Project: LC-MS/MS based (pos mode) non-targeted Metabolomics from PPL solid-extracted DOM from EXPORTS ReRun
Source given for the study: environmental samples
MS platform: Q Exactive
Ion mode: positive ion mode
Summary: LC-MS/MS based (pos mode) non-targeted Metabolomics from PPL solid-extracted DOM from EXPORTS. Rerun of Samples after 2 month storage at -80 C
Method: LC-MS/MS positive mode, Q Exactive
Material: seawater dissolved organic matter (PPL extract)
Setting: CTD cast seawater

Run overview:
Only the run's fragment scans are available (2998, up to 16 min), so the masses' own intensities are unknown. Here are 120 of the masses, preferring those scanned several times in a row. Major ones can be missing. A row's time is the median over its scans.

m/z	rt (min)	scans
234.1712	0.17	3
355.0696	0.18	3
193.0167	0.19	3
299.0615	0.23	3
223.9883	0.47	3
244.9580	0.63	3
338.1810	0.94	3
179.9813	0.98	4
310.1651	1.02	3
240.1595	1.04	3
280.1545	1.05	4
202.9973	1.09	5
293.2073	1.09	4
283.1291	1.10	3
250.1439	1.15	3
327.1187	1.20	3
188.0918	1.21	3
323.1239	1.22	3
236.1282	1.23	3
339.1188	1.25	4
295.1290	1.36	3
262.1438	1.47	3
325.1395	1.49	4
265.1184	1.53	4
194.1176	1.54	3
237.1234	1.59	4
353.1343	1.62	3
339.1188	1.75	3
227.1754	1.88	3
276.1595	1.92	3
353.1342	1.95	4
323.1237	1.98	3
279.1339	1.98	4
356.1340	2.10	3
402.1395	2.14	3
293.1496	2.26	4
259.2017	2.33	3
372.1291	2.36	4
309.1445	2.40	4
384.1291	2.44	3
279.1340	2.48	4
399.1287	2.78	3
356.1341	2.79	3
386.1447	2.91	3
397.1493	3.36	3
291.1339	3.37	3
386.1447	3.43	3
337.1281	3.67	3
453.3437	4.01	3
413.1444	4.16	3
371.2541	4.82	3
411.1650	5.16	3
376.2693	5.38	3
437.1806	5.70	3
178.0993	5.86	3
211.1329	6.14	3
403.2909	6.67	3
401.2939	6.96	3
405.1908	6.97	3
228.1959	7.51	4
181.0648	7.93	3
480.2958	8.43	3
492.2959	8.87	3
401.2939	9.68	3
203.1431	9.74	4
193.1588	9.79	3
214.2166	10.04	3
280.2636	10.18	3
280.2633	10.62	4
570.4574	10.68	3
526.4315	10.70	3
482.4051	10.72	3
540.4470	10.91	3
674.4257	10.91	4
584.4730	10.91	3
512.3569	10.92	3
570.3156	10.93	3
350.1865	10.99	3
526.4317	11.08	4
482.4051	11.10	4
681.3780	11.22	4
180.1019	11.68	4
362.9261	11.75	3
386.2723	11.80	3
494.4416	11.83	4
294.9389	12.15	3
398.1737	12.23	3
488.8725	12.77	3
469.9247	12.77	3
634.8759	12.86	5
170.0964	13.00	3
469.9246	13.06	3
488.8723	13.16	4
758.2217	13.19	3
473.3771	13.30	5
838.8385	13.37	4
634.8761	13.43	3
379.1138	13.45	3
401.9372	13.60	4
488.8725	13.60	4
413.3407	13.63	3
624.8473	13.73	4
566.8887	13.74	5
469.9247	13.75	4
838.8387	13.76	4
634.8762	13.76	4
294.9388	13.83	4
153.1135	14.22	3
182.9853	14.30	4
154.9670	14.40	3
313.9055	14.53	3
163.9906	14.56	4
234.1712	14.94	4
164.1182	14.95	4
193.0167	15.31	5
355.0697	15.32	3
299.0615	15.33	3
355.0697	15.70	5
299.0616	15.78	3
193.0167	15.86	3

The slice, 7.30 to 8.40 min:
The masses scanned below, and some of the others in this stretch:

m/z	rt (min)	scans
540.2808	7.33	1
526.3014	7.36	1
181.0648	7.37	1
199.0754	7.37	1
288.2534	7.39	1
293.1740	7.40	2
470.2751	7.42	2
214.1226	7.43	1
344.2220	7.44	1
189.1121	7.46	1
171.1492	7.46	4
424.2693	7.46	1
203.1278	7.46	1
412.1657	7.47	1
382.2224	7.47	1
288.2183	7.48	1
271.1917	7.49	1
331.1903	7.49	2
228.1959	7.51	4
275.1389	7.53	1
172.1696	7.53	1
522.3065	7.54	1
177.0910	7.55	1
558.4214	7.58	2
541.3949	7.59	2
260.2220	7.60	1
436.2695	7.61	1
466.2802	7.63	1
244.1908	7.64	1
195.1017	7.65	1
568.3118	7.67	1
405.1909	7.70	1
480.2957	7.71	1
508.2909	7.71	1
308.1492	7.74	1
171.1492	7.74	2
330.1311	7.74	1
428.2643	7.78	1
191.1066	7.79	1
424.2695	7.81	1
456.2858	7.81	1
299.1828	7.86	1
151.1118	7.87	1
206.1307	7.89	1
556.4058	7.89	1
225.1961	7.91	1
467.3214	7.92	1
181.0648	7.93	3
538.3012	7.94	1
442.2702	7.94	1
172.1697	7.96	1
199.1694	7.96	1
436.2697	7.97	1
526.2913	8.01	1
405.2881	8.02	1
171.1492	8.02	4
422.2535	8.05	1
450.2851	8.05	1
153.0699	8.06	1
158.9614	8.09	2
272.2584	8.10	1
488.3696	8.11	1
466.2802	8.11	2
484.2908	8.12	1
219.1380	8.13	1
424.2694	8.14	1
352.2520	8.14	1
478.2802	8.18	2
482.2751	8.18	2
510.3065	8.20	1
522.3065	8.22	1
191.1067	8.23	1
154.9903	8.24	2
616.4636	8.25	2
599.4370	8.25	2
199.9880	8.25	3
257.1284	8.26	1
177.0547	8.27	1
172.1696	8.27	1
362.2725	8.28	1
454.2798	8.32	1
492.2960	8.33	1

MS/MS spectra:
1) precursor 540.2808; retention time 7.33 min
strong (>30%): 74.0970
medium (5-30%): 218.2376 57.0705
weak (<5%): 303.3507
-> Ranked ion formulas (unconfirmed): C27H42NO10+ 0.62. Low-mass fragments fit 74.0970 C4H12N+, 57.0705 C4H9+.

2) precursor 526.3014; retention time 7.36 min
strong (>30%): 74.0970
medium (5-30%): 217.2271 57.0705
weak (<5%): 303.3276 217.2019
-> Tentative composition C27H44NO9+. This ion alone may not settle the call.
Assigned peaks:
m/z 57.0705 C4H9+
m/z 74.0970 C4H12N+

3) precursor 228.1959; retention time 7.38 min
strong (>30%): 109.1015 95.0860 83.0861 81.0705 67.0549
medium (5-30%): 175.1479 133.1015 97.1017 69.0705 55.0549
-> The ion is C13H26NO2+. Class: Fatty Acyls.
Assigned peaks:
m/z 55.0549 C4H7+
m/z 67.0549 C5H7+
m/z 69.0705 C5H9+
m/z 81.0705 C6H9+
m/z 83.0861 C6H11+
m/z 95.0860 C7H11+
m/z 97.1017 C7H13+
m/z 109.1015 C8H13+
m/z 133.1015 C10H13+
m/z 175.1479 C13H19+ (loss of 2 H2O + NH3)

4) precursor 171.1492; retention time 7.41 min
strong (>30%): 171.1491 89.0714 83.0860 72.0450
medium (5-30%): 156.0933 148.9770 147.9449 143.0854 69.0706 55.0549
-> Likely formula C9H18N2O ([M+H]+, ion C9H19N2O+).
Assigned peaks:
m/z 55.0549 C4H7+
m/z 69.0706 C5H9+
m/z 72.0450 C3H6NO+ (loss of C6H13N)
m/z 83.0860 C6H11+ (loss of C3H8N2O)
m/z 89.0714 C3H9N2O+ (loss of C6H10)
m/z 171.1491 C9H19N2O+ precursor
Possible structures for C9H18N2O [M+H]+ (probability):
0.49 3-Cyclohexyl-1,1-dimethylurea, CN(C)C(=O)NC1CCCCC1
0.51 something else

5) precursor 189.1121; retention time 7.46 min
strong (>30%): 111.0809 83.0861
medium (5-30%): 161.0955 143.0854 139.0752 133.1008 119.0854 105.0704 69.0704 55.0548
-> Likely formula C9H16O4 ([M+H]+, ion C9H17O4+).
Assigned peaks:
m/z 55.0548 C4H7+
m/z 69.0704 C5H9+
m/z 83.0861 C6H11+
m/z 105.0704 C8H9+
m/z 111.0809 C7H11O+ (loss of C2H6O3)
m/z 139.0752 C8H11O2+
Possible structures for C9H16O4 [M+H]+ (probability):
0.08 Suberic acid monomethyl ester, COC(=O)CCCCCCC(=O)O
0.04 Azelaic acid, O=C(O)CCCCCCCC(=O)O
0.88 something else

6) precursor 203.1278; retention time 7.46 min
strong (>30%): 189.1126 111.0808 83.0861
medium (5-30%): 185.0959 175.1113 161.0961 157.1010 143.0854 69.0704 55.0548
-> The ion is C10H19O4+. This scan alone may not settle the call.
Assigned peaks:
m/z 55.0548 C4H7+
m/z 69.0704 C5H9+
m/z 83.0861 C6H11+
m/z 111.0808 C7H11O+ (loss of C3H8O3)
m/z 189.1126 C9H17O4+ (loss of CH2)

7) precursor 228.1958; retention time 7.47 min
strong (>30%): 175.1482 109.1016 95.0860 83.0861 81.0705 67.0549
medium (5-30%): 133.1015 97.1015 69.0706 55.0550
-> The ion is C13H26NO2+. Class: Fatty Acyls.
Assigned peaks:
m/z 55.0550 C4H7+
m/z 67.0549 C5H7+
m/z 69.0706 C5H9+
m/z 81.0705 C6H9+
m/z 83.0861 C6H11+
m/z 95.0860 C7H11+
m/z 97.1015 C7H13+
m/z 109.1016 C8H13+
m/z 133.1015 C10H13+
m/z 175.1482 C13H19+ (loss of 2 H2O + NH3)

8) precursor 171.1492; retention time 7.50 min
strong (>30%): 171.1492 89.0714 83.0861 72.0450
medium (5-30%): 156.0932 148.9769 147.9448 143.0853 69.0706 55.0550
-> Likely formula C9H18N2O ([M+H]+, ion C9H19N2O+).
Assigned peaks:
m/z 55.0550 C4H7+
m/z 69.0706 C5H9+
m/z 72.0450 C3H6NO+ (loss of C6H13N)
m/z 83.0861 C6H11+ (loss of C3H8N2O)
m/z 89.0714 C3H9N2O+ (loss of C6H10)
m/z 171.1492 C9H19N2O+ precursor
Possible structures for C9H18N2O [M+H]+ (probability):
0.49 3-Cyclohexyl-1,1-dimethylurea, CN(C)C(=O)NC1CCCCC1
0.51 something else

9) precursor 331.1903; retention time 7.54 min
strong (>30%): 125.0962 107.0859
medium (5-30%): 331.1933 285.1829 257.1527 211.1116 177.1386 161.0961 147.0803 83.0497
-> The ion is C20H27O4+.
Assigned peaks:
m/z 83.0497 C5H7O+
m/z 107.0859 C8H11+
m/z 125.0962 C8H13O+
m/z 147.0803 C10H11O+
m/z 161.0961 C11H13O+
m/z 211.1116 C15H15O+
m/z 331.1933 C20H27O4+ precursor

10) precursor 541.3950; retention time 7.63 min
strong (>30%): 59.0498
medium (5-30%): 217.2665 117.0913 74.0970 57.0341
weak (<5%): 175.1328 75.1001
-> [M+H]+ of PPG (9) (C27H56O10); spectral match. CC(O)COC(C)COC(C)COC(C)COC(C)COC(C)COC(C)COC(C)COC(C)CO Regioisomers cannot be ruled out by MS2. Class: Organic oxygen compounds > Organooxygen compounds.
Assigned peaks:
m/z 57.0341 C3H5O+
m/z 59.0498 C3H7O+
m/z 117.0913 C6H13O2+
m/z 175.1328 C9H19O3+

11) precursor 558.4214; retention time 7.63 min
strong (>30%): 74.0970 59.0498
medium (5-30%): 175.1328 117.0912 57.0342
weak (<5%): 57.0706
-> Comes out with scan 10, and together they fit one molecule, C27H56O10, as [M+H]+ there and [M+NH4]+ here. So this ion is probably C27H60NO10+.
Assigned peaks:
m/z 57.0342 C3H5O+
m/z 59.0498 C3H7O+
m/z 117.0912 C6H13O2+
m/z 175.1328 C9H19O3+

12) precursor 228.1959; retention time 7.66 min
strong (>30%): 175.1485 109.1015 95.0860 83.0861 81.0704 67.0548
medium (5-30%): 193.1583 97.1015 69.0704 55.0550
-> The ion is C13H26NO2+.
Assigned peaks:
m/z 55.0550 C4H7+
m/z 67.0548 C5H7+
m/z 69.0704 C5H9+
m/z 81.0704 C6H9+
m/z 83.0861 C6H11+
m/z 95.0860 C7H11+
m/z 97.1015 C7H13+
m/z 109.1015 C8H13+
m/z 175.1485 C13H19+ (loss of 2 H2O + NH3)
m/z 193.1583 C13H21O+ (loss of H2O + NH3)

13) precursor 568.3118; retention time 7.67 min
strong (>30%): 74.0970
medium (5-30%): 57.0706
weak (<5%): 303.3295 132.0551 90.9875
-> Ranked ion formulas (unconfirmed): C29H46NO10+ 0.26. Low-mass fragments fit 74.0970 C4H12N+.

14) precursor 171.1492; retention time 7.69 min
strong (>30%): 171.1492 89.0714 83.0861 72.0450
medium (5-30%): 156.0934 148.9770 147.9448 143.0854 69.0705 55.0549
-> Likely formula C9H18N2O ([M+H]+, ion C9H19N2O+).
Assigned peaks:
m/z 55.0549 C4H7+
m/z 69.0705 C5H9+
m/z 72.0450 C3H6NO+ (loss of C6H13N)
m/z 83.0861 C6H11+ (loss of C3H8N2O)
m/z 89.0714 C3H9N2O+ (loss of C6H10)
m/z 171.1492 C9H19N2O+ precursor
Possible structures for C9H18N2O [M+H]+ (probability):
0.49 3-Cyclohexyl-1,1-dimethylurea, CN(C)C(=O)NC1CCCCC1
0.51 something else

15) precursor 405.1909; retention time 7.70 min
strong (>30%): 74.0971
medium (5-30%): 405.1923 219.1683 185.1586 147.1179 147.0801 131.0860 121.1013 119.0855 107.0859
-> Low-mass fragments fit 131.0860 C10H11+, 121.1013 C9H13+, 119.0855 C9H11+, 107.0859 C8H11+, 74.0971 C4H12N+.

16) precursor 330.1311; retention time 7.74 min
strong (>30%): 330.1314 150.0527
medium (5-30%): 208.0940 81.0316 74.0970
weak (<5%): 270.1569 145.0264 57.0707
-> Tentative composition C16H21NNaO5+.
Assigned peaks:
m/z 74.0970 C4H12N+
m/z 81.0316 C3H6NaO+
m/z 150.0527 C6H9NNaO2+
m/z 330.1314 C16H21NNaO5+ precursor

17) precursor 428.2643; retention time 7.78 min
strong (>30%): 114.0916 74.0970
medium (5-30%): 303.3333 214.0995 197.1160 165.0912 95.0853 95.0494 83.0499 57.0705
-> Tentative composition C22H38NO7+. This ion alone may not settle the call.
Assigned peaks:
m/z 57.0705 C4H9+
m/z 74.0970 C4H12N+
m/z 83.0499 C5H7O+
m/z 95.0494 C6H7O+
m/z 95.0853 C7H11+
m/z 114.0916 C6H12NO+
m/z 165.0912 C10H13O2+

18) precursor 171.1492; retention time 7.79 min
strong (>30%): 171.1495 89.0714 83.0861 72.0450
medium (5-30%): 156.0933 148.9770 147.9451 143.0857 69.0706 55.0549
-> Likely formula C9H18N2O ([M+H]+, ion C9H19N2O+).
Assigned peaks:
m/z 55.0549 C4H7+
m/z 69.0706 C5H9+
m/z 72.0450 C3H6NO+ (loss of C6H13N)
m/z 83.0861 C6H11+ (loss of C3H8N2O)
m/z 89.0714 C3H9N2O+ (loss of C6H10)
m/z 171.1495 C9H19N2O+ precursor
Possible structures for C9H18N2O [M+H]+ (probability):
0.49 3-Cyclohexyl-1,1-dimethylurea, CN(C)C(=O)NC1CCCCC1
0.51 something else

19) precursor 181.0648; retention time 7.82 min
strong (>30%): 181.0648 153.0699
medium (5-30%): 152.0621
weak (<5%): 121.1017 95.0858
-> The ion is C13H9O+.
Assigned peaks:
m/z 152.0621 C12H8+•
m/z 153.0699 C12H9+ (loss of CO)
m/z 181.0648 C13H9O+ precursor

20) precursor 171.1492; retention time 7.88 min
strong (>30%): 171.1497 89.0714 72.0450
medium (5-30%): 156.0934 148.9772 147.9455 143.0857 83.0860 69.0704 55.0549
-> Likely formula C9H18N2O ([M+H]+, ion C9H19N2O+).
Assigned peaks:
m/z 55.0549 C4H7+
m/z 69.0704 C5H9+
m/z 72.0450 C3H6NO+ (loss of C6H13N)
m/z 83.0860 C6H11+ (loss of C3H8N2O)
m/z 89.0714 C3H9N2O+ (loss of C6H10)
m/z 171.1497 C9H19N2O+ precursor
Possible structures for C9H18N2O [M+H]+ (probability):
0.49 3-Cyclohexyl-1,1-dimethylurea, CN(C)C(=O)NC1CCCCC1
0.51 something else

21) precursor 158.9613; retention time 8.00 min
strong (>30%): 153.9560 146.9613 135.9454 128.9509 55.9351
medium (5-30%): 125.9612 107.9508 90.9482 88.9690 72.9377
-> Reads as salt cluster ion.

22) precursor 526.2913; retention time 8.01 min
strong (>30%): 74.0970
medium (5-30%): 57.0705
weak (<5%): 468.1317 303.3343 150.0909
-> Ranked ion formulas (unconfirmed): C29H40N3O6+ 0.10. Low-mass fragments fit 74.0970 C4H12N+.

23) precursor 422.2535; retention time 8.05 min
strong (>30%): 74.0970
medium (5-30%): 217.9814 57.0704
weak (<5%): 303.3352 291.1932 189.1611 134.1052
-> The ion is C23H36NO6+. This scan alone may not settle the call.
Assigned peaks:
m/z 57.0704 C4H9+
m/z 74.0970 C4H12N+

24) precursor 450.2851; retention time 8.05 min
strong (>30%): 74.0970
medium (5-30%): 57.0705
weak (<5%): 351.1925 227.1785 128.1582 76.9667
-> Ranked ion formulas (unconfirmed): C25H40NO6+ 0.43. Low-mass fragments fit 74.0970 C4H12N+.

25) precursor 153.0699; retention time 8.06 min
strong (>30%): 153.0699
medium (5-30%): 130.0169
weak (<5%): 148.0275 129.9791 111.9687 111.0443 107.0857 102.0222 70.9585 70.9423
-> The ion is C12H9+. Possibly formed in the source.

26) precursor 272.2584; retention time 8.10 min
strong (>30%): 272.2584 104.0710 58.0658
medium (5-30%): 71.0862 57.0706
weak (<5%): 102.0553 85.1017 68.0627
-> Likely 2-(Dodecyldimethylammonio)acetate, CCCCCCCCCCCC[N+](C)(C)CC(=O)[O-] or a close isomer (C16H33NO2, [M+H]+). Class: Carboxylic acids and derivatives.
Assigned peaks:
m/z 57.0706 C4H9+
m/z 58.0658 C3H8N+
m/z 71.0862 C5H11+
m/z 85.1017 C6H13+
m/z 104.0710 C4H10NO2+
m/z 272.2584 C16H34NO2+ precursor

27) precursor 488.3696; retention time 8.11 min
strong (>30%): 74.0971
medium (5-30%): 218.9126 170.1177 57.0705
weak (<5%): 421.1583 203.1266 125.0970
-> Ranked ion formulas (unconfirmed): C25H50N3O6+ 0.49. Low-mass fragments fit 170.1177 C9H16NO2+, 74.0971 C4H12N+, 57.0705 C4H9+.

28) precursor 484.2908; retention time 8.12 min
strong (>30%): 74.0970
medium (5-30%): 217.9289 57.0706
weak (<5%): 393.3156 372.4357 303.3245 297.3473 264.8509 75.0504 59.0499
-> Ranked ion formulas (unconfirmed): C25H42NO8+ 0.11. Low-mass fragments fit 74.0970 C4H12N+.

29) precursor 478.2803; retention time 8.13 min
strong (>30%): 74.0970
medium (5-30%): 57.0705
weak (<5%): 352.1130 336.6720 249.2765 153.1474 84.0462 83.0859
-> Ranked ion formulas (unconfirmed): C26H40NO7+ 0.69. If C26H40NO7+: fragments: 74.0970 C4H12N+, 57.0705 C4H9+.

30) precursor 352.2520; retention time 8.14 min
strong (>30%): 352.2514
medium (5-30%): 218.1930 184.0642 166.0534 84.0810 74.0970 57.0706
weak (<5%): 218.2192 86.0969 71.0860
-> The ion is C17H38NO4S+.
Assigned peaks:
m/z 57.0706 C4H9+
m/z 71.0860 C5H11+
m/z 74.0970 C4H12N+
m/z 84.0810 C5H10N+
m/z 86.0969 C5H12N+
m/z 166.0534 C5H12NO3S+
m/z 184.0642 C5H14NO4S+
m/z 352.2514 C17H38NO4S+ precursor

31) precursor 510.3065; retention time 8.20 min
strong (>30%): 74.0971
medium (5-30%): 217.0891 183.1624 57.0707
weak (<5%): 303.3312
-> Ranked ion formulas (unconfirmed): C27H44NO8+ 0.42. Low-mass fragments fit 74.0971 C4H12N+.

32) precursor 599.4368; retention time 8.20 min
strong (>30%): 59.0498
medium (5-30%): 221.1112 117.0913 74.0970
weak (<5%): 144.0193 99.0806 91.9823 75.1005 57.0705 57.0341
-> Likely PPG (10), CC(O)COC(C)COC(C)COC(C)COC(C)COC(C)COC(C)COC(C)COC(C)COC(C)CO or a close isomer (C30H62O11, [M+H]+). Class: Organooxygen compounds.
Assigned peaks:
m/z 57.0341 C3H5O+
m/z 59.0498 C3H7O+
m/z 117.0913 C6H13O2+
Possible structures for C30H62O11 [M+H]+ (probability):
0.45 PPG (10), CC(O)COC(C)COC(C)COC(C)COC(C)COC(C)COC(C)COC(C)COC(C)COC(C)CO
0.11 CC(O)COC(C)COC(C)COC(C)COC(C)COCC(C)OCC(C)OCC(C)OCC(C)OCC(C)O
0.44 something else

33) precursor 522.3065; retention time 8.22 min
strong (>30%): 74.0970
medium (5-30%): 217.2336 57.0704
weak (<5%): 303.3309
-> The ion is C28H44NO8+. This scan alone may not settle the call.
Assigned peaks:
m/z 57.0704 C4H9+
m/z 74.0970 C4H12N+
Possible structures for C28H43NO8 [M+H]+ (probability):
0.15 CCC(C)NC(Cc1ccc(OC(=O)C(C)(C)C)c(OC(=O)C(C)(C)C)c1)(OC(=O)C(C)(C)C)C(=O)O
0.04 CCC(C)NC(Cc1ccc(OC(=O)C(C)(C)C)c(OC(=O)C(C)(C)C)c1)(OC(=O)C(C)CC)C(=O)O
0.03 CCC(C)NC(Cc1ccc(OC(=O)C(C)(C)C)c(OC(=O)C(C)(C)C)c1)(OC(=O)CC(C)C)C(=O)O
0.78 something else

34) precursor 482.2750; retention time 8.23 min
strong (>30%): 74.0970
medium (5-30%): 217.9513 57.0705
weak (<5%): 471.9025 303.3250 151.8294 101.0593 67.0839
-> Ranked ion formulas (unconfirmed): C25H40NO8+ 0.46. Low-mass fragments fit 74.0970 C4H12N+, 57.0705 C4H9+.

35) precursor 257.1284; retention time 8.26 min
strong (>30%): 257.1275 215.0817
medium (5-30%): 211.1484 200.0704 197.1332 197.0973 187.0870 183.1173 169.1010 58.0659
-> Mass differences fit C3H6 to 215.0817.

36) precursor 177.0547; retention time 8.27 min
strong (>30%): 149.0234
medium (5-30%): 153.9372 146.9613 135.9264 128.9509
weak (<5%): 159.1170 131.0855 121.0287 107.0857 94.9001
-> Tentatively Monoethyl phthalate, CCOC(=O)c1ccccc1C(=O)O (C10H10O4, [M+H-H2O]+).
Assigned peaks:
m/z 121.0287 C7H5O2+ (loss of C3H4O)
m/z 149.0234 C8H5O3+ (loss of C2H4)
Possible structures for C10H10O4 [M+H-H2O]+ (probability):
0.65 Monoethyl phthalate, CCOC(=O)c1ccccc1C(=O)O
0.35 something else

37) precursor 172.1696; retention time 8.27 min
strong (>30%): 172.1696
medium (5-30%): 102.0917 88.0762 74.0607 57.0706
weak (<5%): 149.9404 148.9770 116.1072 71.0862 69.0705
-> [M+H]+ of C10H21NO, probably Decanamide, CCCCCCCCCC(N)=O. Class: Fatty Acyls.
Assigned peaks:
m/z 57.0706 C4H9+
m/z 69.0705 C5H9+
m/z 71.0862 C5H11+
m/z 74.0607 C3H8NO+ (loss of C7H14)
m/z 88.0762 C4H10NO+ (loss of C6H12)
m/z 102.0917 C5H12NO+ (loss of C5H10)
m/z 116.1072 C6H14NO+ (loss of C4H8)
m/z 172.1696 C10H22NO+ precursor
Possible structures for C10H21NO [M+H]+ (probability):
0.73 Decanamide, CCCCCCCCCC(N)=O
0.27 something else

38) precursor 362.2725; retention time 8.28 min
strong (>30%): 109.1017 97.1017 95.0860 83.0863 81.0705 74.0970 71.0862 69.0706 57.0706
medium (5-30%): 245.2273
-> Low-mass fragments fit 109.1017 C8H13+, 97.1017 C7H13+, 95.0860 C7H11+, 83.0863 C6H11+, 81.0705 C6H9+, 74.0970 C4H12N+, 71.0862 C5H11+.

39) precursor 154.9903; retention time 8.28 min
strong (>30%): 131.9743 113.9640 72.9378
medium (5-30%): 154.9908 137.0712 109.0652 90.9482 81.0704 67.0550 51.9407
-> Reads as inorganic or metal-containing ion.

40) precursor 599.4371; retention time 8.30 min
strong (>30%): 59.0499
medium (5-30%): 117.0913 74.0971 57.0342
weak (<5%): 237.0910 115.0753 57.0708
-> Likely PPG (10), CC(O)COC(C)COC(C)COC(C)COC(C)COC(C)COC(C)COC(C)COC(C)COC(C)CO or a close isomer (C30H62O11, [M+H]+). Class: Organooxygen compounds.
Assigned peaks:
m/z 57.0342 C3H5O+
m/z 59.0499 C3H7O+
m/z 117.0913 C6H13O2+
Possible structures for C30H62O11 [M+H]+ (probability):
0.45 PPG (10), CC(O)COC(C)COC(C)COC(C)COC(C)COC(C)COC(C)COC(C)COC(C)COC(C)CO
0.11 CC(O)COC(C)COC(C)COC(C)COC(C)COCC(C)OCC(C)OCC(C)OCC(C)OCC(C)O
0.44 something else

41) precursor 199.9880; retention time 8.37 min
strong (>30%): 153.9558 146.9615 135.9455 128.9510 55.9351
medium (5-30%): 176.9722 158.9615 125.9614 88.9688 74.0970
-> Reads as inorganic or metal-containing ion.

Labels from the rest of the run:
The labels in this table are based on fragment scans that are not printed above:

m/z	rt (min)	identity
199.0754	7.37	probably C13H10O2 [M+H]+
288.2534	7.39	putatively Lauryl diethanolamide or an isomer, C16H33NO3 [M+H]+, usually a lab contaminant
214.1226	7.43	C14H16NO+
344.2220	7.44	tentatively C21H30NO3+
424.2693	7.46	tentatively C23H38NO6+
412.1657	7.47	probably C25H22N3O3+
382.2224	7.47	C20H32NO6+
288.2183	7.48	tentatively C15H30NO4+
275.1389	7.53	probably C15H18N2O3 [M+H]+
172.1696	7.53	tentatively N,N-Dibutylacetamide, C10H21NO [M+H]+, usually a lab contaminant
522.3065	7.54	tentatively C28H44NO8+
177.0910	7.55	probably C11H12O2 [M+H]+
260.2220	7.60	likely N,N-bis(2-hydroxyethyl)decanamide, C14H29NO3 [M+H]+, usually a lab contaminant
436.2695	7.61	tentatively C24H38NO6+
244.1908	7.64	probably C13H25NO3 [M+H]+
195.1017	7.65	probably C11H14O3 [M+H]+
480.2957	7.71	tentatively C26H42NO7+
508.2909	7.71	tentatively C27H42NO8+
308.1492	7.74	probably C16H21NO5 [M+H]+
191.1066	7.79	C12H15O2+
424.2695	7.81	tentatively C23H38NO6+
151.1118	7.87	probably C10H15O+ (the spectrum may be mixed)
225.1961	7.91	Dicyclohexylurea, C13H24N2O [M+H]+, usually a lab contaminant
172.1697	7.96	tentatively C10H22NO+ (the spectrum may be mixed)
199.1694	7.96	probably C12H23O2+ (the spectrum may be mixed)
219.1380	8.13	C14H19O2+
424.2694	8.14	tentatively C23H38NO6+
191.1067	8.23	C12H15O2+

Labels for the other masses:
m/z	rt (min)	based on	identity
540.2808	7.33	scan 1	unlabelled
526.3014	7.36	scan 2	tentatively C27H44NO9+
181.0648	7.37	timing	probably [M+H-H2O]+ of the molecule that gives 199.0754 (C13H10O2)
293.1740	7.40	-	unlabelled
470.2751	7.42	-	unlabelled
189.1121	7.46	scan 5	probably C9H16O4 [M+H]+
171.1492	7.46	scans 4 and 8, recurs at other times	probably C9H18N2O [M+H]+ (perhaps background, or a peak's tail)
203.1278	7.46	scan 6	probably C10H19O4+
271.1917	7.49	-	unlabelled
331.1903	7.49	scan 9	C20H27O4+
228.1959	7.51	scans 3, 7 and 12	C13H26NO2+
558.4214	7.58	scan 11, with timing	probably [M+NH4]+ of the molecule that gives 541.3949 (putatively PPG (9)), usually a lab contaminant
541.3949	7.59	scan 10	putatively PPG (9), C27H56O10 [M+H]+, usually a lab contaminant
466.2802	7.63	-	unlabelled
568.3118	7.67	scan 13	unlabelled
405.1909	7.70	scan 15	unlabelled
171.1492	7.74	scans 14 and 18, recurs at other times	probably C9H18N2O [M+H]+ (perhaps background, or a peak's tail)
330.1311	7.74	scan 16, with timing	probably [M+Na]+ of the molecule that gives 308.1492 (C16H21NO5)
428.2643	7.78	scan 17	tentatively C22H38NO7+
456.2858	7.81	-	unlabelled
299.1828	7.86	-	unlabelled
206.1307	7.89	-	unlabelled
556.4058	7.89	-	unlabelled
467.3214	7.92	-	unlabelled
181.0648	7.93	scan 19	C13H9O+
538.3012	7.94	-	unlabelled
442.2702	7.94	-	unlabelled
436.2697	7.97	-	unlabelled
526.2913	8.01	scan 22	unlabelled
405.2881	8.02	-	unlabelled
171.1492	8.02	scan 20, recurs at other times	probably C9H18N2O [M+H]+ (perhaps background, or a peak's tail)
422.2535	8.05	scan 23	probably C23H36NO6+
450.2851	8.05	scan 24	unlabelled
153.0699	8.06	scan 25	probably C12H9+
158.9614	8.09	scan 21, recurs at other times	probably a salt cluster ion (perhaps background, or a peak's tail)
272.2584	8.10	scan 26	likely 2-(Dodecyldimethylammonio)acetate or an isomer, C16H33NO2 [M+H]+, usually a lab contaminant
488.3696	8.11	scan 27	unlabelled
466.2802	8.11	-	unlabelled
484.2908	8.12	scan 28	unlabelled
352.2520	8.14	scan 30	C17H38NO4S+
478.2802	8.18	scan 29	unlabelled
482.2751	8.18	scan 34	unlabelled
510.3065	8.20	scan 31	unlabelled
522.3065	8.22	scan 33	probably C28H44NO8+
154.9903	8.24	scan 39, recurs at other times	probably an inorganic or metal-containing ion (perhaps background, or a peak's tail)
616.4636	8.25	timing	probably [M+NH4]+ of the molecule that gives 599.4370 (likely PPG (10) or an isomer), usually a lab contaminant
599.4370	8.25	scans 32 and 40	likely PPG (10) or an isomer, C30H62O11 [M+H]+, usually a lab contaminant
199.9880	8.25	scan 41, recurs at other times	probably an inorganic or metal-containing ion (perhaps background, or a peak's tail)
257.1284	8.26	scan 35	unlabelled
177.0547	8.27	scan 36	tentatively Monoethyl phthalate, C10H10O4 [M+H-H2O]+, usually a lab contaminant
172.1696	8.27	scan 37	likely Decanamide, C10H21NO [M+H]+
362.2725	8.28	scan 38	unlabelled
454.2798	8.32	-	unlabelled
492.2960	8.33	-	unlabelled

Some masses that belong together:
- At 7.37 min, 2 masses probably come from one molecule, C13H10O2: 199.0754 [M+H]+ and 181.0648 [M+H-H2O]+.
- At 7.59 min, 2 masses probably come from one molecule, putatively PPG (9) (C27H56O10), usually a lab contaminant: 541.3949 [M+H]+ and 558.4214 [M+NH4]+.
- At 7.74 min, 2 masses probably come from one molecule, C16H21NO5: 308.1492 [M+H]+ and 330.1311 [M+Na]+.
- At 8.25 min, 2 masses probably come from one molecule, likely PPG (10) or an isomer (C30H62O11), usually a lab contaminant: 599.4370 [M+H]+ and 616.4636 [M+NH4]+.